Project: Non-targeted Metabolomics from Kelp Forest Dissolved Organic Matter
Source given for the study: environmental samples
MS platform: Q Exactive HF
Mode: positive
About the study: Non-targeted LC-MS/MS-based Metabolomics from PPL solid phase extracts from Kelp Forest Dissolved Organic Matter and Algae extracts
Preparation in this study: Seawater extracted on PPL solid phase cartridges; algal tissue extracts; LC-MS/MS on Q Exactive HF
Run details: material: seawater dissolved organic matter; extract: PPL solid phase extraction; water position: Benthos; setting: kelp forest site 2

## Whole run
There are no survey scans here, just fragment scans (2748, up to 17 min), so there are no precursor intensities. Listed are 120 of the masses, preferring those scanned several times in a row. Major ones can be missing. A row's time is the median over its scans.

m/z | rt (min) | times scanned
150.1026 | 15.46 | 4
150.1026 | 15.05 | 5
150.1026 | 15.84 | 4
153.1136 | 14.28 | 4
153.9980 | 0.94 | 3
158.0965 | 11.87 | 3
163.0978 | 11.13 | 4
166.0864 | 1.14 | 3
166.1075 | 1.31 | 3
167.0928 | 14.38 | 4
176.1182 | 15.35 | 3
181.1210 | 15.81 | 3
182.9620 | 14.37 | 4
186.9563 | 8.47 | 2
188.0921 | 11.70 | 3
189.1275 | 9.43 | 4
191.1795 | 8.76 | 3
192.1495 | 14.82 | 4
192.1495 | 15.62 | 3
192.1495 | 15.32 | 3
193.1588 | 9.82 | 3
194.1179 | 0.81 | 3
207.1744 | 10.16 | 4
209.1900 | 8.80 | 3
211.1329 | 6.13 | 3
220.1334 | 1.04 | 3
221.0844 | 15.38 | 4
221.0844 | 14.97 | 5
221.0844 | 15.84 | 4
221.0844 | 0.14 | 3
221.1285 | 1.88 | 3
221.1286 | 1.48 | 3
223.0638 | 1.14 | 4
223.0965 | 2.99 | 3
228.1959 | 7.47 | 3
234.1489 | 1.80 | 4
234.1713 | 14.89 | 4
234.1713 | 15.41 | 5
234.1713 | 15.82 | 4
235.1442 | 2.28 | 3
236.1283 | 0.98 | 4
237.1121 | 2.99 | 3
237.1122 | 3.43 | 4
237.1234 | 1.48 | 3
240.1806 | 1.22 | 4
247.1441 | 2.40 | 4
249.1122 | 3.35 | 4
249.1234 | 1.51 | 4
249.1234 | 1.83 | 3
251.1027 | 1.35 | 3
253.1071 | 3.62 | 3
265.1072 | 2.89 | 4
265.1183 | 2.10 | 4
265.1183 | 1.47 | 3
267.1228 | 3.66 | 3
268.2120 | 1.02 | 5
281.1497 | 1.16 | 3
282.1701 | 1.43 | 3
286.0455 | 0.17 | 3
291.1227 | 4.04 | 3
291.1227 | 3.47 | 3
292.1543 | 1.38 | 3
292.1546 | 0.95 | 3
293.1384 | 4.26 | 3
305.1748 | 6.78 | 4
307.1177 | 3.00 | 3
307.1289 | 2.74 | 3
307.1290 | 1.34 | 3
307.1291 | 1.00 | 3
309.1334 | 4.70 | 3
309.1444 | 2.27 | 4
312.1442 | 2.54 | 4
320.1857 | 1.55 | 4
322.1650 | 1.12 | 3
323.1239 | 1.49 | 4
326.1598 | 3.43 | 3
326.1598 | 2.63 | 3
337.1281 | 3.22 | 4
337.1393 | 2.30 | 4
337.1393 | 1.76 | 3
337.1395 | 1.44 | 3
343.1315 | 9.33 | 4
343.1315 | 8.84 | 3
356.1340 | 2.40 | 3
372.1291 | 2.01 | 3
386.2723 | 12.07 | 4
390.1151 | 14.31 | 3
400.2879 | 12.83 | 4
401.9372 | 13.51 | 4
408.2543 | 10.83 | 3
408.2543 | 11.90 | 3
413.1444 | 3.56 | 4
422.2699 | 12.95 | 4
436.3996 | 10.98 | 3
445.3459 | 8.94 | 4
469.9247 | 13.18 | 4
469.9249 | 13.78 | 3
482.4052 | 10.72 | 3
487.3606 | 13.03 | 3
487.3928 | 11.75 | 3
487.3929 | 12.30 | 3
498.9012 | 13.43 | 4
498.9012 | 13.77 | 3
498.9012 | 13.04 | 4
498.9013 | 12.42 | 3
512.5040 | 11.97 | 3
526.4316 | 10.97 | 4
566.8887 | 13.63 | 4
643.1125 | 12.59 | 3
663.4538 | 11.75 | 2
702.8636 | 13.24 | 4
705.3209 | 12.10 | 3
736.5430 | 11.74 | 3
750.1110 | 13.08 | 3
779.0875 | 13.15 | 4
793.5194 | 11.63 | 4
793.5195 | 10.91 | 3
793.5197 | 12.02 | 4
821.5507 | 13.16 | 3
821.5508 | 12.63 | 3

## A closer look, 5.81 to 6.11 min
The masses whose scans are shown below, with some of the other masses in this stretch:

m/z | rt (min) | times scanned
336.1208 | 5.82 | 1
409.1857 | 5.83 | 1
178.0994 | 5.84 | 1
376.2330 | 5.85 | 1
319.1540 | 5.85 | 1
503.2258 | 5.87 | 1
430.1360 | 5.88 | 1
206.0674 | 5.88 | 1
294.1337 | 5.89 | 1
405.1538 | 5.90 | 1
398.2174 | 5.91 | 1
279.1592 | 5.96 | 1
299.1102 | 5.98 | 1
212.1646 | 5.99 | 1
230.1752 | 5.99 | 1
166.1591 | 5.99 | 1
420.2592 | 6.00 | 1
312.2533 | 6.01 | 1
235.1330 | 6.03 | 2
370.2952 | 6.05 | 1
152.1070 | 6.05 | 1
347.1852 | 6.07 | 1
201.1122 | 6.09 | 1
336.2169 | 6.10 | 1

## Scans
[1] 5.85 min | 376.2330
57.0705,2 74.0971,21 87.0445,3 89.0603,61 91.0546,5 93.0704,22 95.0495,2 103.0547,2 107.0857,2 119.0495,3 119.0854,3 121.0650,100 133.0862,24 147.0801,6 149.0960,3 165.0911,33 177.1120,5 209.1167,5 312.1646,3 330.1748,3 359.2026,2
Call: Ion formula C18H34NO7+; adduct and structure open. (p = 1.00).
Fragment ions: 177.1120: C8H17O4+ (C10H17NO3 lost) | 165.0911: C10H13O2+ | 147.0801: C10H11O+ | 133.0862: C6H13O3+ | 121.0650: C8H9O+ | 93.0704: C7H9+ | 91.0546: C7H7+ | 89.0603: C4H9O2+

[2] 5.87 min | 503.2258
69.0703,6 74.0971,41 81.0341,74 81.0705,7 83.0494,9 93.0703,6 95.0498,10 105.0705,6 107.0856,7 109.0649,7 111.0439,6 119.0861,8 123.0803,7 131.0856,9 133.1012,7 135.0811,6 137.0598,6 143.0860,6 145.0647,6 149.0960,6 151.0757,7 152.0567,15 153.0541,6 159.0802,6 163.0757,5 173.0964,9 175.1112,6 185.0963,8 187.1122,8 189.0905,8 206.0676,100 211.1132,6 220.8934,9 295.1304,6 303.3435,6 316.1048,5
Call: Small ions: 151.0757 C9H11O2+, 143.0860 C11H11+, 135.0811 C9H11O+, 133.1012 C10H13+, 131.0856 C10H11+, 123.0803 C8H11O+, 119.0861 C9H11+, 111.0439 C6H7O2+, 109.0649 C7H9O+, 107.0856 C8H11+, 105.0705 C8H9+, 95.0498 C6H7O+, 93.0703 C7H9+, 83.0494 C5H7O+, 81.0705 C6H9+, 81.0341 C5H5O+, 74.0971 C4H12N+, 69.0703 C5H9+.

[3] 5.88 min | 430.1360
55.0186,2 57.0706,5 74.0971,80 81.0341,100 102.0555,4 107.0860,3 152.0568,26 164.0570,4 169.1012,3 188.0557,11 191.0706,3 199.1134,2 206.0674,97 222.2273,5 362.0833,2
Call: Small ions: 81.0341 C5H5O+, 74.0971 C4H12N+.

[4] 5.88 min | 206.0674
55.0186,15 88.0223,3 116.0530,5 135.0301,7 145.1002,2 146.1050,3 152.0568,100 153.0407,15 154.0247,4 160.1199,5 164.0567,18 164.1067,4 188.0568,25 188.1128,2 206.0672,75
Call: C8H8N5O2+; most likely C8H7N5O2 as [M+H]+. No structure assigned. (p = 0.92).
Chance of each structure for C8H7N5O2 [M+H]+: 10% N-(6-oxo-1,7-dihydropurin-2-yl)prop-2-enamide, C=CC(=O)Nc1nc2nc[nH]c2c(=O)[nH]1 | 4% 3-[(6-oxo-1,7-dihydropurin-2-yl)amino]prop-2-enal, O=CC=CNc1nc2nc[nH]c2c(=O)[nH]1 | 86% not listed
Fragment ions: 206.0672: precursor | 188.0568: C8H6N5O+ (H2O lost) | 164.0567: C6H6N5O+ (C2H2O lost) | 153.0407: C5H5N4O2+ (C3H3N lost) | 152.0568: C5H6N5O+ (C3H2O lost) | 135.0301: C5H3N4O+ (C3H5NO lost) | 55.0186: C3H3O+ (C5H5N5O lost)

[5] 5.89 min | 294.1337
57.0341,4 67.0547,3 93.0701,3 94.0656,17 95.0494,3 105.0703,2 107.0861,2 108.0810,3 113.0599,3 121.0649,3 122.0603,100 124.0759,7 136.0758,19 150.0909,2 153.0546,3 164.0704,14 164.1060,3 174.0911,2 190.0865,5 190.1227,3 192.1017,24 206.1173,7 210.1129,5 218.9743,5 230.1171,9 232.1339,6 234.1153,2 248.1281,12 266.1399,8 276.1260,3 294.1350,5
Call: Ion formula C15H20NO5+; adduct and structure open. (p = 1.00).
Fragment ions: 294.1350: precursor | 266.1399: C14H20NO4+ (CO lost) | 248.1281: C14H18NO3+ (CH2O2 lost) | 232.1339: C14H18NO2+ (CH2O3 lost) | 210.1129: C11H16NO3+ (C4H4O2 lost) | 206.1173: C12H16NO2+ (C3H4O3 lost) | 192.1017: C11H14NO2+ (C4H6O3 lost) | 190.0865: C11H12NO2+ (C4H8O3 lost) | 164.0704: C9H10NO2+ (C6H10O3 lost) | 136.0758: C8H10NO+ (C7H10O4 lost) | 124.0759: C7H10NO+ (C8H10O4 lost) | 122.0603: C7H8NO+ (C8H12O4 lost) | 94.0656: C6H8N+

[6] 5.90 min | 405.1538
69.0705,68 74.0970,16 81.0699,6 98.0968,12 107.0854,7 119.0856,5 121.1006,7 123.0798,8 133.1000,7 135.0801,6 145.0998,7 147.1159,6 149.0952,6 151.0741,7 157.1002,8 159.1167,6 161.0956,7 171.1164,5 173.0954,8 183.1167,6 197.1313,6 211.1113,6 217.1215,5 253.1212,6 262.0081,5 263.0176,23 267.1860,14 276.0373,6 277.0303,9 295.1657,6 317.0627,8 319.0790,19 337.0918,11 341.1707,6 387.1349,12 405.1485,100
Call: Losses from the precursor: C5H8 to 337.0918. Small ions: 119.0856 C9H11+, 107.0854 C8H11+, 98.0968 C6H12N+, 81.0699 C6H9+, 74.0970 C4H12N+, 69.0705 C5H9+.

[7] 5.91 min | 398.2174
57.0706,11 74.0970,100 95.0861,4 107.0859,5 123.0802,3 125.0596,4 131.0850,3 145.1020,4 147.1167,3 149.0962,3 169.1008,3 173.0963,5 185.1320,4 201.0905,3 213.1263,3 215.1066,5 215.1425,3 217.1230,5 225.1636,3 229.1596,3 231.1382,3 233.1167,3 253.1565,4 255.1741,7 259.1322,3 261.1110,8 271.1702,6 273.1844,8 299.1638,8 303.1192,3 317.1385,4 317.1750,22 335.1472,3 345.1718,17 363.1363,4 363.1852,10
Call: Ion formula probably C20H32NO7+. (p = 0.65).
Fragment ions: 317.1750: C19H25O4+ | 317.1385: C18H21O5+ | 271.1702: C18H23O2+ | 255.1741: C18H23O+ | 217.1230: C14H17O2+ (C6H15NO5 lost) | 215.1066: C14H15O2+ | 173.0963: C12H13O+ | 125.0596: C7H9O2+ | 107.0859: C8H11+ | 57.0706: C4H9+

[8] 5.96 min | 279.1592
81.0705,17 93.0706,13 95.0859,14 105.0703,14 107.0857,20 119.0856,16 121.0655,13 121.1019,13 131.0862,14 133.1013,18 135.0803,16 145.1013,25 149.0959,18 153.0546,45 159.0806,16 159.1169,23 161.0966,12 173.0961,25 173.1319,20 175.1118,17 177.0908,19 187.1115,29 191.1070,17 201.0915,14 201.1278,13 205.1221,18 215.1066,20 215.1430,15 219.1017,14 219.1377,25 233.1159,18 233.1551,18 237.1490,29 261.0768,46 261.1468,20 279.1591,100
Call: C16H23O4+; most likely C16H22O4 as [M+H]+. No structure assigned. (p = 0.80).
Fragment ions: 279.1591: precursor | 237.1490: C14H21O3+ (C2H2O lost) | 233.1551: C15H21O2+ (CH2O2 lost) | 219.1377: C14H19O2+ (C2H4O2 lost) | 219.1017: C13H15O3+ (C3H8O lost) | 215.1430: C15H19O+ (CH2O2 + H2O lost) | 215.1066: C14H15O2+ | 205.1221: C13H17O2+ (C3H6O2 lost) | 201.1278: C14H17O+ (C2H6O3 lost) | 201.0915: C13H13O2+ | 191.1070: C12H15O2+ (C4H8O2 lost) | 187.1115: C13H15O+ (C3H8O3 lost) | 177.0908: C11H13O2+ (C5H10O2 lost) | 175.1118: C12H15O+ (C4H8O3 lost) | 173.0961: C12H13O+ (C4H10O3 lost) | 161.0966: C11H13O+ (C5H10O3 lost) | 159.1169: C12H15+ (C4H8O4 lost) | 159.0806: C11H11O+ (C5H12O3 lost) | 153.0546: C8H9O3+ (C8H14O lost) | 149.0959: C10H13O+ (C6H10O3 lost) | 145.1013: C11H13+ (C5H10O4 lost) | 135.0803: C9H11O+ (C7H12O3 lost) | 133.1013: C10H13+ (C6H10O4 lost) | 131.0862: C10H11+ (C6H12O4 lost) | 121.1019: C9H13+ (C7H10O4 lost) | 121.0655: C8H9O+ (C8H14O3 lost) | 119.0856: C9H11+ (C7H12O4 lost) | 107.0857: C8H11+ (C8H12O4 lost) | 105.0703: C8H9+ (C8H14O4 lost) | 95.0859: C7H11+ (C9H12O4 lost) | 93.0706: C7H9+ (C9H14O4 lost) | 81.0705: C6H9+ (C10H14O4 lost)

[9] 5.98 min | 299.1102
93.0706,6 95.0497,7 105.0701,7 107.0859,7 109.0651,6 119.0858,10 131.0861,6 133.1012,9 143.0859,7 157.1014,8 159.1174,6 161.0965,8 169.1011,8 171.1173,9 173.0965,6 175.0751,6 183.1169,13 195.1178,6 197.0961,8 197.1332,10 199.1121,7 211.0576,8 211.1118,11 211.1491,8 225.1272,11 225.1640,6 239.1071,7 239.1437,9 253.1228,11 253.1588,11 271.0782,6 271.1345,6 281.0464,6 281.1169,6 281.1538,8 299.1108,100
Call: Ion formula probably C12H20NaO7+. This ion alone may not settle the call.

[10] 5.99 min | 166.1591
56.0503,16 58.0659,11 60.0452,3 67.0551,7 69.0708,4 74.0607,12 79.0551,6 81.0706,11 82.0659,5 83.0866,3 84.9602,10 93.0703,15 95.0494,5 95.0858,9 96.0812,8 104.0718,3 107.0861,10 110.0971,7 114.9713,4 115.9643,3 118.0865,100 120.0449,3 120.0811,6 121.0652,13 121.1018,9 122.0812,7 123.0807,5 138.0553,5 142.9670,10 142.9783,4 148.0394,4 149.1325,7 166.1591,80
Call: Ion formula probably C11H20N+. Possibly formed in the source.

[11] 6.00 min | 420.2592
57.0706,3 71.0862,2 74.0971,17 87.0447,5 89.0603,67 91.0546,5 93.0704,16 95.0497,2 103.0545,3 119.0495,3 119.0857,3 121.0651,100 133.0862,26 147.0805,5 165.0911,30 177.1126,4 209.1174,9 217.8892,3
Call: Ion formula C20H38NO8+; adduct and structure open. (p = 0.99). Class: Phenol ethers.
Fragment ions: 209.1174: C12H17O3+ | 177.1126: C8H17O4+ | 165.0911: C10H13O2+ | 147.0805: C10H11O+ | 133.0862: C6H13O3+ | 121.0651: C8H9O+ | 93.0704: C7H9+ | 91.0546: C7H7+ | 89.0603: C4H9O2+ | 87.0447: C4H7O2+

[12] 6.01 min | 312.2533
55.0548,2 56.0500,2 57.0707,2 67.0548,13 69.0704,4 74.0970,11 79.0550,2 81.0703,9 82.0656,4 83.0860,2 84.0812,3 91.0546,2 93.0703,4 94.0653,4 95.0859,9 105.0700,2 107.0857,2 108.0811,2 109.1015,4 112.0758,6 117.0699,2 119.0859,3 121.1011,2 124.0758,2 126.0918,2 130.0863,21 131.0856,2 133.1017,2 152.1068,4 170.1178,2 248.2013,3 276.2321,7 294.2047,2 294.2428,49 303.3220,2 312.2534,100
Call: Ion formula C18H34NO3+; adduct and structure open. (p = 0.98).
Fragment ions: 312.2534: precursor | 294.2428: C18H32NO2+ (H2O lost) | 276.2321: C18H30NO+ (2 H2O lost) | 248.2013: C16H26NO+ | 152.1068: C9H14NO+ (C9H20O2 lost) | 133.1017: C10H13+ | 130.0863: C6H12NO2+ (C12H22O lost) | 126.0918: C7H12NO+ (C11H22O2 lost) | 124.0758: C7H10NO+ (C11H24O2 lost) | 121.1011: C9H13+ (C9H21NO3 lost) | 119.0859: C9H11+ | 112.0758: C6H10NO+ | 109.1015: C8H13+ | 108.0811: C7H10N+ | 107.0857: C8H11+ | 105.0700: C8H9+ | 95.0859: C7H11+ | 94.0653: C6H8N+ | 93.0703: C7H9+ | 91.0546: C7H7+ | 84.0812: C5H10N+ | 82.0656: C5H8N+ | 81.0703: C6H9+ | 79.0550: C6H7+ | 74.0970: C4H12N+ | 69.0704: C5H9+ | 67.0548: C5H7+ | 57.0707: C4H9+ | 55.0548: C4H7+

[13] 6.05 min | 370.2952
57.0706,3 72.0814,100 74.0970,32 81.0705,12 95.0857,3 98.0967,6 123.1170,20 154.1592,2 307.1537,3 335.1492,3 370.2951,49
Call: Tentative: Methyl 1,2,2,6,6-pentamethyl-4-piperidinyl sebacate (C21H39NO4, [M+H]+), COC(=O)CCCCCCCCC(=O)OC1CC(C)(C)N(C)C(C)(C)C1, or a close isomer.
Fragment ions: 370.2951: precursor | 154.1592: C10H20N+ | 123.1170: C9H15+ | 98.0967: C6H12N+ | 95.0857: C7H11+ | 81.0705: C6H9+ | 72.0814: C4H10N+ | 57.0706: C4H9+

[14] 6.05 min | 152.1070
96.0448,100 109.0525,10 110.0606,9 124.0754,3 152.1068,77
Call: Ion formula C9H14NO+; adduct and structure open. (p = 1.00).
Fragment ions: 152.1068: precursor | 110.0606: C6H8NO+ (C3H6 lost) | 109.0525: C6H7NO+• | 96.0448: C5H6NO+ (C4H8 lost)

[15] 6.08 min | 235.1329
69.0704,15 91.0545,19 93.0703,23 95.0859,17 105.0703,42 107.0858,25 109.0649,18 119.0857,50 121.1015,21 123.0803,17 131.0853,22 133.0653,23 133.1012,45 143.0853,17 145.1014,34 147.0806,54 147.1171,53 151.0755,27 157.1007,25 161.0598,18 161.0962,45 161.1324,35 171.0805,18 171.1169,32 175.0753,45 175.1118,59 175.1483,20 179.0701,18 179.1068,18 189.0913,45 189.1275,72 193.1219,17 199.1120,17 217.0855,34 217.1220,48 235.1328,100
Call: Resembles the [M+H]+ spectrum of Damsin (C=C1C(=O)OC2C1CCC(C)C1CCC(=O)C12C, m/z 249.1485); the precursor differs by -CH2. Ion C14H19O3+, neutral C14H18O3. Treat the relationship as a lead only.
Fragment ions: 235.1328: precursor | 217.1220: C14H17O2+ (H2O lost) | 199.1120: C14H15O+ (2 H2O lost) | 189.1275: C13H17O+ (CH2O2 lost) | 189.0913: C12H13O2+ (C2H6O lost) | 175.1118: C12H15O+ (C2H4O2 lost) | 175.0753: C11H11O2+ (C3H8O lost) | 171.1169: C13H15+ (CH2O2 + H2O lost) | 171.0805: C12H11O+ | 161.1324: C12H17+ (C2H2O3 lost) | 161.0962: C11H13O+ (C3H6O2 lost) | 161.0598: C10H9O2+ (C4H10O lost) | 157.1007: C12H13+ (C2H6O3 lost) | 147.1171: C11H15+ (C3H4O3 lost) | 147.0806: C10H11O+ (C4H8O2 lost) | 145.1014: C11H13+ (C3H6O3 lost) | 143.0853: C11H11+ (C3H8O3 lost) | 133.1012: C10H13+ (C4H6O3 lost) | 133.0653: C9H9O+ (C5H10O2 lost) | 131.0853: C10H11+ (C4H8O3 lost) | 123.0803: C8H11O+ (C6H8O2 lost) | 121.1015: C9H13+ (C5H6O3 lost) | 119.0857: C9H11+ (C5H8O3 lost) | 109.0649: C7H9O+ (C7H10O2 lost) | 107.0858: C8H11+ (C6H8O3 lost) | 105.0703: C8H9+ (C6H10O3 lost) | 95.0859: C7H11+ (C7H8O3 lost) | 93.0703: C7H9+ (C7H10O3 lost) | 91.0545: C7H7+ (C7H12O3 lost)

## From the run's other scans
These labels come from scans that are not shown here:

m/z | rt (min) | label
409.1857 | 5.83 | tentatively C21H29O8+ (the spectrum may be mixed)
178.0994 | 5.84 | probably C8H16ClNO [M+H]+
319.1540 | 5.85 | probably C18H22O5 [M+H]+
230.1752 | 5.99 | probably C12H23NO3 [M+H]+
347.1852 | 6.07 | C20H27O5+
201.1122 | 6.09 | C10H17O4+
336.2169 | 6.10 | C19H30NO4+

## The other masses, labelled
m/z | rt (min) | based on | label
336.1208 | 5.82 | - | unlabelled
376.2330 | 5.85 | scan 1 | C18H34NO7+, in a PEG-type series, so probably a contaminant
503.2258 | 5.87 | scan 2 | unlabelled
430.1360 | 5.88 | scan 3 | unlabelled
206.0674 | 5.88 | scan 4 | probably C8H7N5O2 [M+H]+
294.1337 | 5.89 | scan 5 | C15H20NO5+
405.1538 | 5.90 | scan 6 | unlabelled
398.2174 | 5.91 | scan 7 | tentatively C20H32NO7+
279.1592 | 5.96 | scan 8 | probably C16H22O4 [M+H]+
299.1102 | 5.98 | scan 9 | tentatively C12H20NaO7+
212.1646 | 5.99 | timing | probably [M+H-H2O]+ of the molecule that gives 230.1752 (C12H23NO3)
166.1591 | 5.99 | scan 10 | tentatively C11H20N+
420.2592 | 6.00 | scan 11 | C20H38NO8+, in a PEG-type series, so probably a contaminant
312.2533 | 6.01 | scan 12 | C18H34NO3+
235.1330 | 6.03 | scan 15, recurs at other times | probably C14H18O3 [M+H]+ (perhaps background, or a peak's tail)
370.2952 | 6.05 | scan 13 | tentatively Methyl 1,2,2,6,6-pentamethyl-4-piperidinyl sebacate or an isomer, C21H39NO4 [M+H]+, usually a lab contaminant
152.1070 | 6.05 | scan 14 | C9H14NO+

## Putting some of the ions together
- At 5.99 min, 2 masses probably come from one molecule, C12H23NO3: 230.1752 [M+H]+ and 212.1646 [M+H-H2O]+.